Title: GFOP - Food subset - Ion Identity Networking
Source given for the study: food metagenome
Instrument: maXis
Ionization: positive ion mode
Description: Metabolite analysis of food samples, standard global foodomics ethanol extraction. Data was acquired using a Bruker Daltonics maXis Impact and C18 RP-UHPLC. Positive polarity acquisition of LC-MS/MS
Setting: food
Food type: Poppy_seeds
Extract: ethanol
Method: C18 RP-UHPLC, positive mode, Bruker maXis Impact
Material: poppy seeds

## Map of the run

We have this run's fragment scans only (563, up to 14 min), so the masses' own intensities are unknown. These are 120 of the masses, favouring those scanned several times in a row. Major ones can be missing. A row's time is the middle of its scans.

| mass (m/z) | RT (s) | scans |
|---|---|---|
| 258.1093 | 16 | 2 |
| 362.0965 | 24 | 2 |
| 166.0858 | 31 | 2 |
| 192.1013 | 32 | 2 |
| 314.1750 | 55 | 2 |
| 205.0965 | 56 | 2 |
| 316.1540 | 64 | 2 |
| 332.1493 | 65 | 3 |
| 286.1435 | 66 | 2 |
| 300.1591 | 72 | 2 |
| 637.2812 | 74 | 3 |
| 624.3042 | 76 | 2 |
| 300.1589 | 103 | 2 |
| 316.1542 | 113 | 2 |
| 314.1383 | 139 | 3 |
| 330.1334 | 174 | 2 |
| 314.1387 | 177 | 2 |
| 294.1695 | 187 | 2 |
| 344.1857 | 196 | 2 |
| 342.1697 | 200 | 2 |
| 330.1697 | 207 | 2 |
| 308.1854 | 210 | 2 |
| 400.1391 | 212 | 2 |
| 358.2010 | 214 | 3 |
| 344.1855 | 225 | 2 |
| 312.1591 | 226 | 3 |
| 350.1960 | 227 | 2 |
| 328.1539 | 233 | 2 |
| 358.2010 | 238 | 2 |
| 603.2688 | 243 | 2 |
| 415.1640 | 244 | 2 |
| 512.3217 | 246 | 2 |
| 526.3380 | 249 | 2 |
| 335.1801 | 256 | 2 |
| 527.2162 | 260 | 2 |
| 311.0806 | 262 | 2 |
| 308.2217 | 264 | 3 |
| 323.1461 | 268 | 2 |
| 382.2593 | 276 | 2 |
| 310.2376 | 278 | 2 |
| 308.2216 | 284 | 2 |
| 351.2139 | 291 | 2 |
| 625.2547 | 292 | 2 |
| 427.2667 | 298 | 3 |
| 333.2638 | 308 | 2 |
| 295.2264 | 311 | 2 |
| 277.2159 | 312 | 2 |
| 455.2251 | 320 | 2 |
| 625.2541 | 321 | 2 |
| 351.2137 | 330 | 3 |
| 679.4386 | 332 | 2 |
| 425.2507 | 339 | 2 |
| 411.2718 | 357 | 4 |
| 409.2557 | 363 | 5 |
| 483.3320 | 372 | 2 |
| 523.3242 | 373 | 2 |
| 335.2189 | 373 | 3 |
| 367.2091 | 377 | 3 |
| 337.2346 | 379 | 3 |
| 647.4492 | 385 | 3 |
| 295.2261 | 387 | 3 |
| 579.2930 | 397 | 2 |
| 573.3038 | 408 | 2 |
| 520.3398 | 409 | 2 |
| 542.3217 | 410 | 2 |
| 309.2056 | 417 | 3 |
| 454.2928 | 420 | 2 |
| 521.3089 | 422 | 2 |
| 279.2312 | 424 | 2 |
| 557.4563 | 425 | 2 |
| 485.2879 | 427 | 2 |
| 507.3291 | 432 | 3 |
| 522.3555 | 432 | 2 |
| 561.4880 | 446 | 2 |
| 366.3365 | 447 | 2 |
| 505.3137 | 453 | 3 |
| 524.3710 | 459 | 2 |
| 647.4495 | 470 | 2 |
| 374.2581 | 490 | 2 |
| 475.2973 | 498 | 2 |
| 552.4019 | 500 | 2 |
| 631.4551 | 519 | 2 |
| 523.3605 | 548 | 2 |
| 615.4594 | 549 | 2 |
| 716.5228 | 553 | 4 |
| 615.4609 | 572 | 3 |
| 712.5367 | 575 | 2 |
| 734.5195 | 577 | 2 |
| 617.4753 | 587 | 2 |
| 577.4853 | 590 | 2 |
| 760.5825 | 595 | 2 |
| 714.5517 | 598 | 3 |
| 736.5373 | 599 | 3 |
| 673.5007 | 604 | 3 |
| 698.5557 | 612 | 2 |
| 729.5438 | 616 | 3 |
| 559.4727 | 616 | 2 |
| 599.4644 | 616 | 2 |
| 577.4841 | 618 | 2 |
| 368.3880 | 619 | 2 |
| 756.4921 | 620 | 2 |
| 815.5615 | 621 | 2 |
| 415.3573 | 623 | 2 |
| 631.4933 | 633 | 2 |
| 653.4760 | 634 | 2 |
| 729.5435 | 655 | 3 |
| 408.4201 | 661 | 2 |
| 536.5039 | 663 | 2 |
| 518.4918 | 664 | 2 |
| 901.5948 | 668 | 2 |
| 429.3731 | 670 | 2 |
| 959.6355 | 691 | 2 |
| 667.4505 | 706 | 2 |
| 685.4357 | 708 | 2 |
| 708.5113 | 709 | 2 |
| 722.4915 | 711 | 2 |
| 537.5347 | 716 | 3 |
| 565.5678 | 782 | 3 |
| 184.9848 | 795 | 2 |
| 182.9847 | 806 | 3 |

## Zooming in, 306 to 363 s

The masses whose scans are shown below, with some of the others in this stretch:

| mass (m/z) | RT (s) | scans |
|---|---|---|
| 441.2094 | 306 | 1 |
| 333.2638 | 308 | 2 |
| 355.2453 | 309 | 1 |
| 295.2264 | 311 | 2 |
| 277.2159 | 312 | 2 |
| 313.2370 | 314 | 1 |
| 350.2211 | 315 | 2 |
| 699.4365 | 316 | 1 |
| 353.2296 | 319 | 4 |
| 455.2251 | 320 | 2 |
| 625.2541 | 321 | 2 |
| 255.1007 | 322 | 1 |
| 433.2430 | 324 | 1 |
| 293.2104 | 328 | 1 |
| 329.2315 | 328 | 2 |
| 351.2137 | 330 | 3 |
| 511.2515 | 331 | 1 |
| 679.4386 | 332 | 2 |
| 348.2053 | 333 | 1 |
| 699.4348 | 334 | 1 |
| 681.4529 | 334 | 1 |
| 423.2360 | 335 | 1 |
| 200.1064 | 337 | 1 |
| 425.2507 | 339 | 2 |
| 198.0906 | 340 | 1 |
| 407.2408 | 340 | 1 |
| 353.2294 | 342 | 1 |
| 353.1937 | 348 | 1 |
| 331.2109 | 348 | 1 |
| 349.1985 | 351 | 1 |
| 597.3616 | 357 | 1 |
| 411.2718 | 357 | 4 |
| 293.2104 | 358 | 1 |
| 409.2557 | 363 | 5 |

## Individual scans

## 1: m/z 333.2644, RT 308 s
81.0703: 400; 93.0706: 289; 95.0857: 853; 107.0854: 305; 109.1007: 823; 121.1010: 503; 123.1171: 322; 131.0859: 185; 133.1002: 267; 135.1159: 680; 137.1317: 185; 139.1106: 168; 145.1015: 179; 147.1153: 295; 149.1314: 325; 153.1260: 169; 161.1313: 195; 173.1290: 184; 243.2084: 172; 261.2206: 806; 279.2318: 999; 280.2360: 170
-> Likely formula C18H36O5 ([M+H]+, ion C18H37O5+). (p = 0.98). Class: Fatty Acyls.
Peak formulas, by exact mass:
  81.0703: C6H9+
  93.0706: C7H9+
  95.0857: C7H11+
  107.0854: C8H11+
  109.1007: C8H13+
  121.1010: C9H13+
  123.1171: C9H15+
  131.0859: C10H11+
  133.1002: C10H13+
  135.1159: C10H15+
  137.1317: C10H17+
  139.1106: C9H15O+
  145.1015: C11H13+
  149.1314: C11H17+
  153.1260: C10H17O+
  161.1313: C12H17+
  261.2206: C18H29O+
  279.2318: C18H31O2+ loss of 3 H2O

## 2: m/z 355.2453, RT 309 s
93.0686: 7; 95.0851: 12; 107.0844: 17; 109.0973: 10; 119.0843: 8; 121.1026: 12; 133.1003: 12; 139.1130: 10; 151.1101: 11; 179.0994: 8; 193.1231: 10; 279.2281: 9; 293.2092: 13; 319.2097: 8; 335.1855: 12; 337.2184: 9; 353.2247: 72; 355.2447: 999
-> Comes out with scan 1, and the two masses fit one molecule, C18H36O5, as [M+H]+ there and [M+Na]+ here. The ion is then C18H36NaO5+.

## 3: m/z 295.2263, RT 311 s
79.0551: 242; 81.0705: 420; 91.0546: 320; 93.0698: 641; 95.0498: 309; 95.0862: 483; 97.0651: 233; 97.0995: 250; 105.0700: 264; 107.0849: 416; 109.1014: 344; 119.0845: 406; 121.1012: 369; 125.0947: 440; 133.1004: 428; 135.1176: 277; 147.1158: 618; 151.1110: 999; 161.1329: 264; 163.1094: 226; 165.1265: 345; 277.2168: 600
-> Likely formula C18H30O3 ([M+H]+, ion C18H31O3+). (p = 0.95).
Peak formulas, by exact mass:
  81.0705: C6H9+
  91.0546: C7H7+
  93.0698: C7H9+
  95.0498: C6H7O+
  95.0862: C7H11+
  97.0651: C6H9O+
  105.0700: C8H9+
  107.0849: C8H11+
  109.1014: C8H13+
  119.0845: C9H11+
  121.1012: C9H13+
  133.1004: C10H13+
  147.1158: C11H15+
  151.1110: C10H15O+
  161.1329: C12H17+
  165.1265: C11H17O+
  277.2168: C18H29O2+ loss of H2O

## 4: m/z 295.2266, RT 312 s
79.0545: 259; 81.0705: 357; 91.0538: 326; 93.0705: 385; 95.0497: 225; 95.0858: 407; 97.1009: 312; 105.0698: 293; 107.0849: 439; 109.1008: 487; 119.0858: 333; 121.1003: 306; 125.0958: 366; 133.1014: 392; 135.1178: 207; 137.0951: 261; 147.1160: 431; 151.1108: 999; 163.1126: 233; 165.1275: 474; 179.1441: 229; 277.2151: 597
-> Tentatively the lipid FA 18:3;O (C18H30O3, [M+H]+). (p = 0.57).
Peak formulas, by exact mass:
  79.0545: C6H7+
  81.0705: C6H9+
  91.0538: C7H7+
  93.0705: C7H9+
  95.0497: C6H7O+
  95.0858: C7H11+
  97.1009: C7H13+
  105.0698: C8H9+
  107.0849: C8H11+
  109.1008: C8H13+
  119.0858: C9H11+
  121.1003: C9H13+
  125.0958: C8H13O+
  133.1014: C10H13+
  137.0951: C9H13O+
  147.1160: C11H15+
  151.1108: C10H15O+
  165.1275: C11H17O+
  277.2151: C18H29O2+ loss of H2O

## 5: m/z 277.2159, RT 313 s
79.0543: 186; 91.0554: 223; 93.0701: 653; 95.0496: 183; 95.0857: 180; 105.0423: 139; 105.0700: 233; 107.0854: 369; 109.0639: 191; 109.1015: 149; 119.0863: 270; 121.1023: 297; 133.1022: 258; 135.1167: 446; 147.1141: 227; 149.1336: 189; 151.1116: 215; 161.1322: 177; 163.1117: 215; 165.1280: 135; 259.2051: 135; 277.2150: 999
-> Elutes with scan 4, and the two masses fit one molecule, C18H30O3, as [M+H]+ there and [M+H-H2O]+ here. That would make the ion C18H29O2+.
Peak formulas, by exact mass:
  79.0543: C6H7+
  93.0701: C7H9+
  95.0496: C6H7O+
  95.0857: C7H11+
  105.0700: C8H9+
  107.0854: C8H11+
  109.0639: C7H9O+
  109.1015: C8H13+
  135.1167: C10H15+
  151.1116: C10H15O+
  161.1322: C12H17+
  163.1117: C11H15O+
  259.2051: C18H27O+ loss of H2O
  277.2150: C18H29O2+ precursor

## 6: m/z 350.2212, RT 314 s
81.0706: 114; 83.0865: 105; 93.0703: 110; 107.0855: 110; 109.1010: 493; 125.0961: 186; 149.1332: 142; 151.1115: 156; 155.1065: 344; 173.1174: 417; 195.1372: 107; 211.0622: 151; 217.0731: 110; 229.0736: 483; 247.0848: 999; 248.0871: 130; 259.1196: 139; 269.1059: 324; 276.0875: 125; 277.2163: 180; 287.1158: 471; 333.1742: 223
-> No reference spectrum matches. No confident formula. Small ions: 173.1174 C9H17O3+, 155.1065 C9H15O2+, 151.1115 C10H15O+, 125.0961 C8H13O+, 109.1010 C8H13+, 107.0855 C8H11+, 93.0703 C7H9+.

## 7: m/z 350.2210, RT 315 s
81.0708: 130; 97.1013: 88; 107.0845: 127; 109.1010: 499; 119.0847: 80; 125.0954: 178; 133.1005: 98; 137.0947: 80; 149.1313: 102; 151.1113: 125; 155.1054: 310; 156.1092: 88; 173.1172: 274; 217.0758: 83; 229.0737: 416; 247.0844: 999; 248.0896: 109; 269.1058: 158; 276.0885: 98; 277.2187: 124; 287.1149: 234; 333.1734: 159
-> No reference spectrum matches. No confident formula. Small ions: 173.1172 C9H17O3+, 149.1313 C11H17+, 133.1005 C10H13+, 119.0847 C9H11+, 109.1010 C8H13+, 107.0845 C8H11+, 97.1013 C7H13+.

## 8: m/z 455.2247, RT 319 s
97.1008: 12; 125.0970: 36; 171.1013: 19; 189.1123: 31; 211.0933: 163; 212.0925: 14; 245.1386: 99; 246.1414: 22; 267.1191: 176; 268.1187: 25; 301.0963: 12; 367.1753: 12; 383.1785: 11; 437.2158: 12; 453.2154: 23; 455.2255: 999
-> Ion formula probably C21H36NaO9+.
Peak formulas, by exact mass:
  97.1008: C7H13+
  171.1013: C9H15O3+
  189.1123: C9H17O4+
  211.0933: C9H16NaO4+
  245.1386: C12H21O5+
  267.1191: C12H20NaO5+
  367.1753: C19H27O7+
  437.2158: C21H34NaO8+ loss of H2O
  455.2255: C21H36NaO9+ precursor

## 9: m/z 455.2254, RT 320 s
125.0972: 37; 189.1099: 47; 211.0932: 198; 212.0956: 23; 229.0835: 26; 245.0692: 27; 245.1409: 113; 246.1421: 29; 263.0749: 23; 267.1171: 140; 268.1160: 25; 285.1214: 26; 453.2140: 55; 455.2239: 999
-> Composition C21H36NaO9+; not identified further. This scan alone may not settle the call.

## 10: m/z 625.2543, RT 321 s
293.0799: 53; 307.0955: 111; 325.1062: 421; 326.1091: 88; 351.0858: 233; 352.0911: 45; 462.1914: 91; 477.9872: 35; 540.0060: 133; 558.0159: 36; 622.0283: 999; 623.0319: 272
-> Composition C36H37N2O8+; not identified further. Some main peaks are unassigned, so the spectrum may be mixed.

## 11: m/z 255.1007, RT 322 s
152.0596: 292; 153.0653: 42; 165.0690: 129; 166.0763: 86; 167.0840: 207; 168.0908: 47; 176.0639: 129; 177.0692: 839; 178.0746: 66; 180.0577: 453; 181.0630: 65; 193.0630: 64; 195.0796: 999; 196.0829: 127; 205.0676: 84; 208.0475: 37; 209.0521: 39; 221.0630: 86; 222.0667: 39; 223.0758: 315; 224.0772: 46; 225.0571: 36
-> Likely formula C16H14O3 ([M+H]+, ion C16H15O3+). (p = 0.79).
Peak formulas, by exact mass:
  165.0690: C13H9+ loss of C3H6O3
  177.0692: C14H9+ loss of C2H6O3
  195.0796: C14H11O+ loss of C2H4O2
  223.0758: C15H11O2+ loss of CH4O

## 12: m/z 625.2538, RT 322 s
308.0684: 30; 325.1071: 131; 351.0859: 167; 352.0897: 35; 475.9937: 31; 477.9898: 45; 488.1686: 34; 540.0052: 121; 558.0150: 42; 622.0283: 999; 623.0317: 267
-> Ion formula probably C36H37N2O8+. Some main peaks are unassigned, so the spectrum may be mixed.

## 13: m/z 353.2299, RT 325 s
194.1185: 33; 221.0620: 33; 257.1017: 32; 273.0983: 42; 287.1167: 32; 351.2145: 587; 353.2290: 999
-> Ion formula probably C18H34NaO5+.

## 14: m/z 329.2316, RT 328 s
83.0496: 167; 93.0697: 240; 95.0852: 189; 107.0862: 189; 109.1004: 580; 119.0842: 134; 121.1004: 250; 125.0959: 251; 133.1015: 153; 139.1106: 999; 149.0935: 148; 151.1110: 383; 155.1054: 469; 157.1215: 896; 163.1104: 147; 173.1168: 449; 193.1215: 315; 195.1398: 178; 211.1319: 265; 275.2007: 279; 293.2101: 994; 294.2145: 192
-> Likely formula C18H32O5 ([M+H]+, ion C18H33O5+). (p = 0.81).
Peak formulas, by exact mass:
  83.0496: C5H7O+
  93.0697: C7H9+
  95.0852: C7H11+
  107.0862: C8H11+
  109.1004: C8H13+
  121.1004: C9H13+
  125.0959: C8H13O+
  133.1015: C10H13+
  139.1106: C9H15O+
  151.1110: C10H15O+
  155.1054: C9H15O2+
  157.1215: C9H17O2+
  163.1104: C11H15O+
  173.1168: C9H17O3+
  211.1319: C12H19O3+
  275.2007: C18H27O2+ loss of 3 H2O
  293.2101: C18H29O3+ loss of 2 H2O

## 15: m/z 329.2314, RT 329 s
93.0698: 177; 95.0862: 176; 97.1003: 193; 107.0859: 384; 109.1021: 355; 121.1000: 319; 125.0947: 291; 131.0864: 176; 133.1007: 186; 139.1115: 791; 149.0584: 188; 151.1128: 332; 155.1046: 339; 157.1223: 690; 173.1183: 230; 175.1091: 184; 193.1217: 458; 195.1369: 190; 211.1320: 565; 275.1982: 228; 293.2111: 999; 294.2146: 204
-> Likely formula C18H32O5 ([M+H]+, ion C18H33O5+). (p = 0.81).
Peak formulas, by exact mass:
  93.0698: C7H9+
  95.0862: C7H11+
  97.1003: C7H13+
  107.0859: C8H11+
  121.1000: C9H13+
  133.1007: C10H13+
  139.1115: C9H15O+
  149.0584: C9H9O2+
  157.1223: C9H17O2+
  195.1369: C12H19O2+
  211.1320: C12H19O3+
  293.2111: C18H29O3+ loss of 2 H2O

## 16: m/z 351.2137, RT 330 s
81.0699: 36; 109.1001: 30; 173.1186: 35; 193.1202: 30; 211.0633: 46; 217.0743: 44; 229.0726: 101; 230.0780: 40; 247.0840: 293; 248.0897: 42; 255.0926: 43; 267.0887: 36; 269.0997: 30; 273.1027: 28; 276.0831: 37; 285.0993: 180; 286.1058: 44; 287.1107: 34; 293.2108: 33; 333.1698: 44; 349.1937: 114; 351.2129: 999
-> Comes out with scan 14, and the two masses fit one molecule, C18H32O5, as [M+H]+ there and [M+Na]+ here. The ion is then C18H32NaO5+.

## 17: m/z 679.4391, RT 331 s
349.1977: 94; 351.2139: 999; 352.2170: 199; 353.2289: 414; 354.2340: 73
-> Appears at about the same time as scan 14, and together they fit one molecule, C18H32O5, as [M+H]+ there and [2M+Na]+ here. The ion is then C36H64NaO10+.
Peak formulas, by exact mass:
  349.1977: C18H30NaO5+
  353.2289: C18H34NaO5+

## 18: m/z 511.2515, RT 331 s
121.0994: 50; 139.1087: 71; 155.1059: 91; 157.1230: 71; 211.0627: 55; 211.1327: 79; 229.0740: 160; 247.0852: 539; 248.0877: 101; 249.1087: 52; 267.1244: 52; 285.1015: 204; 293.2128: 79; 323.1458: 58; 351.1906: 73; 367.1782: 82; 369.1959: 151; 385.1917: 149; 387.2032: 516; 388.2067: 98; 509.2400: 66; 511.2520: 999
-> Ion formula probably C22H35N6O8+. The call may need more than this one scan. (p = 0.66).
Candidates for C22H34N6O8 [M+H]+, with the chance of each:
  CC(NC(=O)C1CCCN1C(=O)CNC(=O)C1CC(O)CN1C(=O)C1CCCN1C(=O)CN)C(=O)O 0.45
  something else 0.55
Peak formulas, by exact mass:
  155.1059: C9H15O2+
  211.0627: C13H9NO2+•
  211.1327: C12H19O3+
  229.0740: C13H11NO3+•
  247.0852: C16H11N2O+
  267.1244: C15H15N4O+
  369.1959: C13H29N4O8+
  387.2032: C20H27N4O4+
  511.2520: C22H35N6O8+ precursor

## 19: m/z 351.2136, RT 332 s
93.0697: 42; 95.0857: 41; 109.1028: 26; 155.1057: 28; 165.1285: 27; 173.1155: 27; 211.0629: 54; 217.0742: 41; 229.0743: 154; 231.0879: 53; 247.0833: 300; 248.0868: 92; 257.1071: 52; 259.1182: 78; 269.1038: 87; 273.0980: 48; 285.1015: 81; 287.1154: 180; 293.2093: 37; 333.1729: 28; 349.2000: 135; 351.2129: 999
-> Comes out with scan 14, and together they fit one molecule, C18H32O5, as [M+H]+ there and [M+Na]+ here. The ion is then C18H32NaO5+.

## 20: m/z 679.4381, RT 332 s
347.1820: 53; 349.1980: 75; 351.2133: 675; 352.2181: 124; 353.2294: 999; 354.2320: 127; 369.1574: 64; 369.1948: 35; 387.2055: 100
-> Comes out with scan 14, and together they fit one molecule, C18H32O5, as [M+H]+ there and [2M+Na]+ here. The ion is then C36H64NaO10+.
Peak formulas, by exact mass:
  347.1820: C18H28NaO5+
  349.1980: C18H30NaO5+
  351.2133: C18H32NaO5+

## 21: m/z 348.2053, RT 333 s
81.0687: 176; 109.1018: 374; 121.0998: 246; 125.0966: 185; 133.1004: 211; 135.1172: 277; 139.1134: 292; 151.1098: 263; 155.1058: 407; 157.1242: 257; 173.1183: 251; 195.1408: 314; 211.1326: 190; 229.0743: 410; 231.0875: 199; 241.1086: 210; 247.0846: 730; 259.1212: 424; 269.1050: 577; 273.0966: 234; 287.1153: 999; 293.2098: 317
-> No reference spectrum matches. No confident formula. Small ions: 135.1172 C10H15+, 133.1004 C10H13+, 125.0966 C8H13O+, 109.1018 C8H13+.

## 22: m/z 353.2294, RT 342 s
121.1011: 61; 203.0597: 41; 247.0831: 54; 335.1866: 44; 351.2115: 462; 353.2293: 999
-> Ion formula probably C18H34NaO5+.

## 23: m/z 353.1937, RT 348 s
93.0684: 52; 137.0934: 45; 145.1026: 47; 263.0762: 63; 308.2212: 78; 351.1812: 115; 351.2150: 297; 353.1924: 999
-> Ion formula probably C17H30NaO6+. Another ion of the same compound would help confirm this.

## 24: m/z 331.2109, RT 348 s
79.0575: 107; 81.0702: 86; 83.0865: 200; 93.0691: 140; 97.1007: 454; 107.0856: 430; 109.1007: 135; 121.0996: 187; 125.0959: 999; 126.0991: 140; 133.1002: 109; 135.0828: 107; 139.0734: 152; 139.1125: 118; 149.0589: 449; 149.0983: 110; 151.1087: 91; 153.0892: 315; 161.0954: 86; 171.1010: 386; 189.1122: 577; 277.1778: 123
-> Likely formula C17H30O6 ([M+H]+, ion C17H31O6+). (p = 0.83).
Peak formulas, by exact mass:
  81.0702: C6H9+
  93.0691: C7H9+
  97.1007: C7H13+
  107.0856: C8H11+
  109.1007: C8H13+
  125.0959: C8H13O+
  133.1002: C10H13+
  149.0589: C9H9O2+
  161.0954: C11H13O+
  171.1010: C9H15O3+
  189.1122: C9H17O4+
  277.1778: C17H25O3+ loss of 3 H2O

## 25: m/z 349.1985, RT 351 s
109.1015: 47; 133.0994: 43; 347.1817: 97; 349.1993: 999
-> Ion formula probably C18H30NaO5+.

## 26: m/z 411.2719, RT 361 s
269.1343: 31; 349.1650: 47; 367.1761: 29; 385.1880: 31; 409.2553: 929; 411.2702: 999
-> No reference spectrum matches. Candidate ion formulas, none certain: C23H39O6+, score 0.08.

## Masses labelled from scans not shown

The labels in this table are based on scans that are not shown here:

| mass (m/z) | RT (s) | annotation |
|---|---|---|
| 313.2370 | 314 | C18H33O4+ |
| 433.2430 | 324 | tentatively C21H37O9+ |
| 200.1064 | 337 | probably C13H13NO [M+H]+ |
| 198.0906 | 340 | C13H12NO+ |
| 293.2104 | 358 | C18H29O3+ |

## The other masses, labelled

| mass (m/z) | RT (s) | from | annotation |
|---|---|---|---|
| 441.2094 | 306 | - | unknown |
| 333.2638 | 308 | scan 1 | probably C18H36O5 [M+H]+ |
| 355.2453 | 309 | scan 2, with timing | probably [M+Na]+ of the molecule that gives 333.2638 (C18H36O5) |
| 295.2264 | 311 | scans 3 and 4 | tentatively FA 18:3;O, C18H30O3 [M+H]+ |
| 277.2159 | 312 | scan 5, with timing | probably [M+H-H2O]+ of the molecule that gives 295.2264 (tentatively FA 18:3;O) |
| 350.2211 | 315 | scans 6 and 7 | unknown |
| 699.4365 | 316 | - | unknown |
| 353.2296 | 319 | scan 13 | tentatively C18H34NaO5+ |
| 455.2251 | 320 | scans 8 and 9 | tentatively C21H36NaO9+ |
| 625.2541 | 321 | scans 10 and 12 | probably C36H37N2O8+ (the spectrum may be mixed) |
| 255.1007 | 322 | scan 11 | probably C16H14O3 [M+H]+ |
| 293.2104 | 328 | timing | probably [M+H-2H2O]+ of the molecule that gives 329.2315 (C18H32O5) |
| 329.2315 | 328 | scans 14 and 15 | probably C18H32O5 [M+H]+ |
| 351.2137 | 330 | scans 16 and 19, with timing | probably [M+Na]+ of the molecule that gives 329.2315 (C18H32O5) |
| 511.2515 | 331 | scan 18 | tentatively C22H35N6O8+ |
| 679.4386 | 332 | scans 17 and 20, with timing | probably [2M+Na]+ of the molecule that gives 329.2315 (C18H32O5) |
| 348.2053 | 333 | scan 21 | unknown |
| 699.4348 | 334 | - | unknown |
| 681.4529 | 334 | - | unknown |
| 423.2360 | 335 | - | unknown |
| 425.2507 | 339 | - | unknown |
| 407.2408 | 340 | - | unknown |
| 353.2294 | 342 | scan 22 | tentatively C18H34NaO5+ |
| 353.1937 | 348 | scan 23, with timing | probably [M+Na]+ of the molecule that gives 331.2109 (C17H30O6) |
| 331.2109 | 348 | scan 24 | probably C17H30O6 [M+H]+ |
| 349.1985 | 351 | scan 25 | tentatively C18H30NaO5+ |
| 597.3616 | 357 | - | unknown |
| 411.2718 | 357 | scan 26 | unknown |
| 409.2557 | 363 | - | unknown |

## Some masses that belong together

- At 308 s, 2 masses probably come from one molecule, C18H36O5: 333.2638 [M+H]+ and 355.2453 [M+Na]+.
- At 311 s, 2 masses probably come from one molecule, tentatively FA 18:3;O (C18H30O3): 295.2264 [M+H]+ and 277.2159 [M+H-H2O]+.
- At 328 s, 4 masses probably come from one molecule, C18H32O5: 329.2315 [M+H]+, 351.2137 [M+Na]+, 293.2104 [M+H-2H2O]+ and 679.4386 [2M+Na]+.
- At 348 s, 2 masses probably come from one molecule, C17H30O6: 331.2109 [M+H]+ and 353.1937 [M+Na]+.